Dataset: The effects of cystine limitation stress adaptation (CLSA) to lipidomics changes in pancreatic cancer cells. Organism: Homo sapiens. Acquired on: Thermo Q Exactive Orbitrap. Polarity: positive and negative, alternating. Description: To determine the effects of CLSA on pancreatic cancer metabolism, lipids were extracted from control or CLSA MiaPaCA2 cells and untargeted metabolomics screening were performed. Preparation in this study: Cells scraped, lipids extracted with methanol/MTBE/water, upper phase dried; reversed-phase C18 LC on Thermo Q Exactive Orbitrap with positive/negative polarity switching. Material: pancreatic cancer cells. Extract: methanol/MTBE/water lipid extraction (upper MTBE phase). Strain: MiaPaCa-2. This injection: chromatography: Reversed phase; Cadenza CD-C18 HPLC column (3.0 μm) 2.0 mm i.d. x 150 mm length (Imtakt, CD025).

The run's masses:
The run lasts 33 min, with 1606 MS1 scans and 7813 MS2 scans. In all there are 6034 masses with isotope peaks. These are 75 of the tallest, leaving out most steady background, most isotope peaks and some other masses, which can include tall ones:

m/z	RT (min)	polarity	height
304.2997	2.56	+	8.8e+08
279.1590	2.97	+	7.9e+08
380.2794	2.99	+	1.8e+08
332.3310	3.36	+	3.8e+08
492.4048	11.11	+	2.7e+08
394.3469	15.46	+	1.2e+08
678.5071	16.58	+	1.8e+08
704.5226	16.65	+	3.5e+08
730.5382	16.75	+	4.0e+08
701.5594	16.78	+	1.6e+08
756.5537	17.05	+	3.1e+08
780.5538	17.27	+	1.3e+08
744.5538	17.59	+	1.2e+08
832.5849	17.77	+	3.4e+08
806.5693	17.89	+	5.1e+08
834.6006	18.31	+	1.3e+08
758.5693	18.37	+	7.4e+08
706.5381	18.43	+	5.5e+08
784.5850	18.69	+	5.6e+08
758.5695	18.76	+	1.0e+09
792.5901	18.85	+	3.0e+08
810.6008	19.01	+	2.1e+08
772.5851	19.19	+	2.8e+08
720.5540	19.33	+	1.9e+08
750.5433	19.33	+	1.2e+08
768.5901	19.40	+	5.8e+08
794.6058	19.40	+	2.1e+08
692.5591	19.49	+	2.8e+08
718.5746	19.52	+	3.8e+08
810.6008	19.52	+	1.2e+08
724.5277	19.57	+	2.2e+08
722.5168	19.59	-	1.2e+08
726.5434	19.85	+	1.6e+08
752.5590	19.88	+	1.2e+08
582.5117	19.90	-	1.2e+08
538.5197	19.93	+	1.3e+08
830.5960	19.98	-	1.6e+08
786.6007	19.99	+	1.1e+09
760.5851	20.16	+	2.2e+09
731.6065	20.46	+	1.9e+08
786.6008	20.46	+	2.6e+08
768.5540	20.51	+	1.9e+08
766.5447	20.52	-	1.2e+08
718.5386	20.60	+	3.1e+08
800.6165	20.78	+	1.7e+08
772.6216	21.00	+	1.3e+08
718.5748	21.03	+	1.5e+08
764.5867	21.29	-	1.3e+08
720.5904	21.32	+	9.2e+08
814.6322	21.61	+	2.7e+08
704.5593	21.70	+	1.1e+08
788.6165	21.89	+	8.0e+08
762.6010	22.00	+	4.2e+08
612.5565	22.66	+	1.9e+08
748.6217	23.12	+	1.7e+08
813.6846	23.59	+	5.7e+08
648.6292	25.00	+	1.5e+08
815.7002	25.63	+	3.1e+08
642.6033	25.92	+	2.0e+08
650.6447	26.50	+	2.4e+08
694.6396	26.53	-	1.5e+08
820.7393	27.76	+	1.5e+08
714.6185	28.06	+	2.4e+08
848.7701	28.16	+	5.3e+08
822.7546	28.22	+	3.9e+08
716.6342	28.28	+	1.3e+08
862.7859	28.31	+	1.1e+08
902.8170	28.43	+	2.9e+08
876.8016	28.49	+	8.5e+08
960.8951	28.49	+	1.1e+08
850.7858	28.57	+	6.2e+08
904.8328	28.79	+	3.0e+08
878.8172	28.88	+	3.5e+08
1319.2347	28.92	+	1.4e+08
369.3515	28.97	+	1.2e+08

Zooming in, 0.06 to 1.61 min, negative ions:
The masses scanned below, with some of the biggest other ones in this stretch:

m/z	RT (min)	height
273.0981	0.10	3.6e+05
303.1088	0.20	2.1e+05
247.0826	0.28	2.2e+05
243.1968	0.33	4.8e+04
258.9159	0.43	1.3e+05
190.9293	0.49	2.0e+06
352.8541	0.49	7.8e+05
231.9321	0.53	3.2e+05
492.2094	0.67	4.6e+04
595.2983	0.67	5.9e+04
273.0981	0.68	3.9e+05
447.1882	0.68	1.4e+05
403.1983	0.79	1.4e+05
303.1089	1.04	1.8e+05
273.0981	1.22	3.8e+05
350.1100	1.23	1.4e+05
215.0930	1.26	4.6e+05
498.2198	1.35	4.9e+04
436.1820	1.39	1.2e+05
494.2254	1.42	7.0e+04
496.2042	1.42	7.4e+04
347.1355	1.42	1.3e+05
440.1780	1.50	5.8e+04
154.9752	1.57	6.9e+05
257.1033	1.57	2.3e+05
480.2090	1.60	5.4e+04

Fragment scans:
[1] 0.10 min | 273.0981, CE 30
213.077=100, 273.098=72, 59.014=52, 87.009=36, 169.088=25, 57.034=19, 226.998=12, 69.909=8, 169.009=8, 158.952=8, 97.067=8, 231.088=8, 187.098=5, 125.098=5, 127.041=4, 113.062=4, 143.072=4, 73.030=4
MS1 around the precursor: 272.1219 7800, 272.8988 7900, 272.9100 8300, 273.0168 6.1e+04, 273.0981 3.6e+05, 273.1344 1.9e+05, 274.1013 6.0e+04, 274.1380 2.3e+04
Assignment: Composition C12H17O7-; not identified further.
Annotated peaks: m/z 57.034 C3H5O- | m/z 59.014 C2H3O2- | m/z 73.030 C3H5O2- | m/z 87.009 C3H3O3- | m/z 97.067 C6H9O- | m/z 113.062 C6H9O2- | m/z 125.098 C8H13O- | m/z 127.041 C6H7O3- | m/z 143.072 C7H11O3- | m/z 169.088 C9H13O3- | m/z 187.098 C9H15O4- | m/z 213.077 C10H13O5- | m/z 231.088 C10H15O6- | m/z 273.098 precursor

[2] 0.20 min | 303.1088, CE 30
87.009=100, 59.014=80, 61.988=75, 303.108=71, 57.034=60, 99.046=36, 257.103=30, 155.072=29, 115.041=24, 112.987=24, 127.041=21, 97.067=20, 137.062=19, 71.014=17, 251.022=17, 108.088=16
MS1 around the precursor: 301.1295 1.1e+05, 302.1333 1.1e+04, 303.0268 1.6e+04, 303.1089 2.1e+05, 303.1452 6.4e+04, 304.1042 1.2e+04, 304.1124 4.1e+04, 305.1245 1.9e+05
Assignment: Composition C13H19O8-; not identified further.
Annotated peaks: m/z 57.034 C3H5O- | m/z 59.014 C2H3O2- | m/z 71.014 C3H3O2- | m/z 87.009 C3H3O3- | m/z 97.067 C6H9O- | m/z 127.041 C6H7O3- | m/z 137.062 C8H9O2- | m/z 155.072 C8H11O3- | m/z 257.103 C12H17O6- | m/z 303.108 precursor

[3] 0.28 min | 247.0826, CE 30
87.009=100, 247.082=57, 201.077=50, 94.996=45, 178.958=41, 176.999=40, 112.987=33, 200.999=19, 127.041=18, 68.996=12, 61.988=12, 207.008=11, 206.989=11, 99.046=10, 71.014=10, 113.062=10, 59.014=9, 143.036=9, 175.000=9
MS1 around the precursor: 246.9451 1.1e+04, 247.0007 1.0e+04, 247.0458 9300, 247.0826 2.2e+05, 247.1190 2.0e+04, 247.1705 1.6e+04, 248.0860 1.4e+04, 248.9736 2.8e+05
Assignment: Best ion formula, uncertain: C10H15O7-.

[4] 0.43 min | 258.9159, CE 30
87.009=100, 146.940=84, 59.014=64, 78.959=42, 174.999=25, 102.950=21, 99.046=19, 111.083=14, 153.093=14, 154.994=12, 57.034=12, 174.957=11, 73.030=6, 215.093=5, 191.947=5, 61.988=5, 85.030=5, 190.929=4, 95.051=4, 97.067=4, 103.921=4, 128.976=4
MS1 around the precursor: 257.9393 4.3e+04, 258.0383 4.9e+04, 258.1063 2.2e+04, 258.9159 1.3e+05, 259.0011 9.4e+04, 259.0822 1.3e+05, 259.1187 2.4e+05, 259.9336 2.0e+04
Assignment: Fragments with one fitting formula: 57.034 C3H5O-. The spectrum may be mixed.

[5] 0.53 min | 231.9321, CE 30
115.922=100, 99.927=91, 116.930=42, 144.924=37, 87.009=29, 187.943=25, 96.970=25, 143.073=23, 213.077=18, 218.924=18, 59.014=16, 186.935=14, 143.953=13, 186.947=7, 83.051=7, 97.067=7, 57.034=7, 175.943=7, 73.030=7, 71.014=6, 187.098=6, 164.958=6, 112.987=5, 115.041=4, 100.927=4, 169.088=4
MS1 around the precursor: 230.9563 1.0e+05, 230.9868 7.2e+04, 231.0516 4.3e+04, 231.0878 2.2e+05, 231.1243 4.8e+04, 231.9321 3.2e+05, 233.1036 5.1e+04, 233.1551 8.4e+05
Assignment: Likely inorganic or metal-containing ion.

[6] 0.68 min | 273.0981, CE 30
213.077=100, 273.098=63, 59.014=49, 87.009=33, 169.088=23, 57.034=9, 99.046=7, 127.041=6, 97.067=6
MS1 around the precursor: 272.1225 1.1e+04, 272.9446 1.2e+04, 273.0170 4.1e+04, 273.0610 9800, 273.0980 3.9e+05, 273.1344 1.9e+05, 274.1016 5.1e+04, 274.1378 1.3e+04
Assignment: Composition C12H17O7-; not identified further.
Annotated peaks: m/z 57.034 C3H5O- | m/z 59.014 C2H3O2- | m/z 87.009 C3H3O3- | m/z 97.067 C6H9O- | m/z 127.041 C6H7O3- | m/z 169.088 C9H13O3- | m/z 213.077 C10H13O5- | m/z 273.098 precursor

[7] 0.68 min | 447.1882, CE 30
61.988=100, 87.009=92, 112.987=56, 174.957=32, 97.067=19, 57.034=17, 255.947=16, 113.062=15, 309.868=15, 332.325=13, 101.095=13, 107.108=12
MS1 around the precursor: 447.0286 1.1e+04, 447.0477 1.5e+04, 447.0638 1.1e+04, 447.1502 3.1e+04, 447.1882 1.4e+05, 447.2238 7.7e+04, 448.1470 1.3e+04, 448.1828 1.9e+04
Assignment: Fragments with one fitting formula: 87.009 C3H3O3-, 57.034 C3H5O-. The spectrum may be mixed.

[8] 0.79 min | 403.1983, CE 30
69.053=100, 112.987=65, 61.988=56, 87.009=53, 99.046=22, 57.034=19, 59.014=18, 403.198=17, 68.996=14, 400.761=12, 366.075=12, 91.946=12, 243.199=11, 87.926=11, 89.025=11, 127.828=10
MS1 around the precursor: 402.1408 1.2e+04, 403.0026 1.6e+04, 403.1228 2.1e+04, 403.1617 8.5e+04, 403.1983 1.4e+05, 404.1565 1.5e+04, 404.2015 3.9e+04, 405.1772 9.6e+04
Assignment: Best ion formula, uncertain: C19H31O9-. The call may need more than this one scan. Much of the strong signal is not assigned to this ion.

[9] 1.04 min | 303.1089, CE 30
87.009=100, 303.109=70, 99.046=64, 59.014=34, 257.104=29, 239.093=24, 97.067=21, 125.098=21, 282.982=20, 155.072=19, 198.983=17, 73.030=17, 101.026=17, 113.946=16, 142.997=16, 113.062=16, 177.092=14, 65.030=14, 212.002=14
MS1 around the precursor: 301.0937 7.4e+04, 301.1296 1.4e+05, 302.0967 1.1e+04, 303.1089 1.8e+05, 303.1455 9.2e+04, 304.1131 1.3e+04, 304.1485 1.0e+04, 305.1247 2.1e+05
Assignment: Best ion formula, uncertain: C13H19O8-.
Annotated peaks: m/z 59.014 C2H3O2- | m/z 73.030 C3H5O2- | m/z 87.009 C3H3O3- | m/z 97.067 C6H9O- | m/z 113.062 C6H9O2- | m/z 125.098 C8H13O- | m/z 155.072 C8H11O3- | m/z 177.092 C11H13O2- | m/z 239.093 C12H15O5- | m/z 257.104 C12H17O6- | m/z 303.109 precursor

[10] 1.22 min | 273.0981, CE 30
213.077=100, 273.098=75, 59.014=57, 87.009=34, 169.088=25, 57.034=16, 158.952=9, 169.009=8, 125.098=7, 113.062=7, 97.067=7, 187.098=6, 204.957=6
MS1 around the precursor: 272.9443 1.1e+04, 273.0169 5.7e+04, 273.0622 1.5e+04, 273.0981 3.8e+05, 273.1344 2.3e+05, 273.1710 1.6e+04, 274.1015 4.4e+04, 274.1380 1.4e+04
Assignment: Composition C12H17O7-; not identified further.
Annotated peaks: m/z 57.034 C3H5O- | m/z 59.014 C2H3O2- | m/z 87.009 C3H3O3- | m/z 97.067 C6H9O- | m/z 113.062 C6H9O2- | m/z 125.098 C8H13O- | m/z 169.088 C9H13O3- | m/z 187.098 C9H15O4- | m/z 213.077 C10H13O5- | m/z 273.098 precursor

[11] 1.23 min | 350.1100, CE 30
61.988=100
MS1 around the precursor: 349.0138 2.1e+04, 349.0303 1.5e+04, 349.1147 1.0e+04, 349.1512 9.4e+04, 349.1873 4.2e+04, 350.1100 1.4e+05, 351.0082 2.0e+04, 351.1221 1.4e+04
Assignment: Formula candidates: C13H20NO10- 0.50; C14H24NO5S2- 0.08.

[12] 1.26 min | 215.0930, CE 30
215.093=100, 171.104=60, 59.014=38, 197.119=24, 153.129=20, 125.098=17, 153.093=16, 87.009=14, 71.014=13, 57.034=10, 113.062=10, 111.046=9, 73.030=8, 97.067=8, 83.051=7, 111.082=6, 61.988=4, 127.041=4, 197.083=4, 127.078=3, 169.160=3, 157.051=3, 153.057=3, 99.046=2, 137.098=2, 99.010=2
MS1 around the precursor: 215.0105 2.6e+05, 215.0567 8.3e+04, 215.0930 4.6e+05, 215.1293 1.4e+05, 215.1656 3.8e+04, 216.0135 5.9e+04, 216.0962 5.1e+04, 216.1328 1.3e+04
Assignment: Best ion formula, uncertain: C10H15O5-. The spectrum may be mixed.
Annotated peaks: m/z 57.034 C3H5O- | m/z 59.014 C2H3O2- | m/z 71.014 C3H3O2- | m/z 73.030 C3H5O2- | m/z 83.051 C5H7O- | m/z 87.009 C3H3O3- | m/z 97.067 C6H9O- | m/z 99.046 C5H7O2- | m/z 111.046 C6H7O2- | m/z 111.082 C7H11O- | m/z 113.062 C6H9O2- | m/z 125.098 C8H13O- | m/z 127.041 C6H7O3- | m/z 127.078 C7H11O2- | m/z 137.098 C9H13O- | m/z 153.057 C8H9O3- | m/z 153.093 C9H13O2- | m/z 157.051 C7H9O4- | m/z 171.104 C9H15O3- | m/z 197.083 C10H13O4- | m/z 215.093 precursor

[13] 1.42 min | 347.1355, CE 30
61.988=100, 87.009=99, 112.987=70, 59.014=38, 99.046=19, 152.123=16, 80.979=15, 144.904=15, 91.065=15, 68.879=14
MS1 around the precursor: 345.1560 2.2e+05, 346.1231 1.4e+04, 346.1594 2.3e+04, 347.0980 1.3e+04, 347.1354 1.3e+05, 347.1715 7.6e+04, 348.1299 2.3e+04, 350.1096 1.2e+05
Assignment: Fragments with one fitting formula: 87.009 C3H3O3-, 59.014 C2H3O2-.

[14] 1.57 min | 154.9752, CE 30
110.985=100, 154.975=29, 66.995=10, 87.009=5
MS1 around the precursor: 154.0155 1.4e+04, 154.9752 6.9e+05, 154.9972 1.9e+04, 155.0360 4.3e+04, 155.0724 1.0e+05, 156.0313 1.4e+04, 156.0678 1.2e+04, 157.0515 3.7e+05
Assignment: Precursor loses CO2 to 110.985. Fragments with one fitting formula: 87.009 C3H3O3-. Formula candidates: C3H4ClO5- 0.28.

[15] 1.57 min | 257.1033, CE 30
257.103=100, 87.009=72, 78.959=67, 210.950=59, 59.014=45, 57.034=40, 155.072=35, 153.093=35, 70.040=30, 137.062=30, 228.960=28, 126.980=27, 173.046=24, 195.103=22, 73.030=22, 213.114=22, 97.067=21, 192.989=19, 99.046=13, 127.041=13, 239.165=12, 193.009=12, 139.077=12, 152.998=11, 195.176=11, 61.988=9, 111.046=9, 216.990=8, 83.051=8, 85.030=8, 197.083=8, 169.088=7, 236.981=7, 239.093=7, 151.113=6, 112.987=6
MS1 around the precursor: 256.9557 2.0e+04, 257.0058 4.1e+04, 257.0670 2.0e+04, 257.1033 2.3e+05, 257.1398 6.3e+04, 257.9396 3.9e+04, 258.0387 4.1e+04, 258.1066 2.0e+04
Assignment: Best ion formula, uncertain: C12H17O6-. Another ion of the same compound would help confirm this.
Annotated peaks: m/z 57.034 C3H5O- | m/z 59.014 C2H3O2- | m/z 73.030 C3H5O2- | m/z 83.051 C5H7O- | m/z 85.030 C4H5O2- | m/z 87.009 C3H3O3- | m/z 97.067 C6H9O- | m/z 99.046 C5H7O2- | m/z 111.046 C6H7O2- | m/z 127.041 C6H7O3- | m/z 137.062 C8H9O2- | m/z 139.077 C8H11O2- | m/z 151.113 C10H15O- | m/z 153.093 C9H13O2- | m/z 155.072 C8H11O3- | m/z 169.088 C9H13O3- | m/z 173.046 C7H9O5- | m/z 195.103 C11H15O3- | m/z 197.083 C10H13O4- | m/z 213.114 C11H17O4- | m/z 239.093 C12H15O5- | m/z 257.103 precursor

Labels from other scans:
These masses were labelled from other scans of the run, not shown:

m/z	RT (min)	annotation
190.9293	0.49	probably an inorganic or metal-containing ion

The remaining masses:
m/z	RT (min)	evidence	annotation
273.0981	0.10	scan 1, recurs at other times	C12H17O7- (perhaps background, or a peak's tail)
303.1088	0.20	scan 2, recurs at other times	C13H19O8- (perhaps background, or a peak's tail)
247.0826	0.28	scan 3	tentatively C10H15O7-
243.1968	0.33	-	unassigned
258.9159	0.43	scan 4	unassigned
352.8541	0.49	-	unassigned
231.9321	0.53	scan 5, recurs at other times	probably an inorganic or metal-containing ion (perhaps background, or a peak's tail)
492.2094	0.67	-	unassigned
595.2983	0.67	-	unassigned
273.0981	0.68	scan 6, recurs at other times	C12H17O7- (perhaps background, or a peak's tail)
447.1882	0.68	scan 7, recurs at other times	unassigned (perhaps background, or a peak's tail)
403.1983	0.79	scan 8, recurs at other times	tentatively C19H31O9- (the spectrum may be mixed) (perhaps background, or a peak's tail)
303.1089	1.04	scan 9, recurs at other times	tentatively C13H19O8- (perhaps background, or a peak's tail)
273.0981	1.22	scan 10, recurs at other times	C12H17O7- (perhaps background, or a peak's tail)
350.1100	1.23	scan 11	unassigned
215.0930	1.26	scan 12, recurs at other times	tentatively C10H15O5- (the spectrum may be mixed) (perhaps background, or a peak's tail)
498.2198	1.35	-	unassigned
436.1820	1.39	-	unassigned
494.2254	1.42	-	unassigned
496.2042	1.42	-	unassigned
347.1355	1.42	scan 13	unassigned
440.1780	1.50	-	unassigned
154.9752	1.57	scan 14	unassigned
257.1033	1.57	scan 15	tentatively C12H17O6-
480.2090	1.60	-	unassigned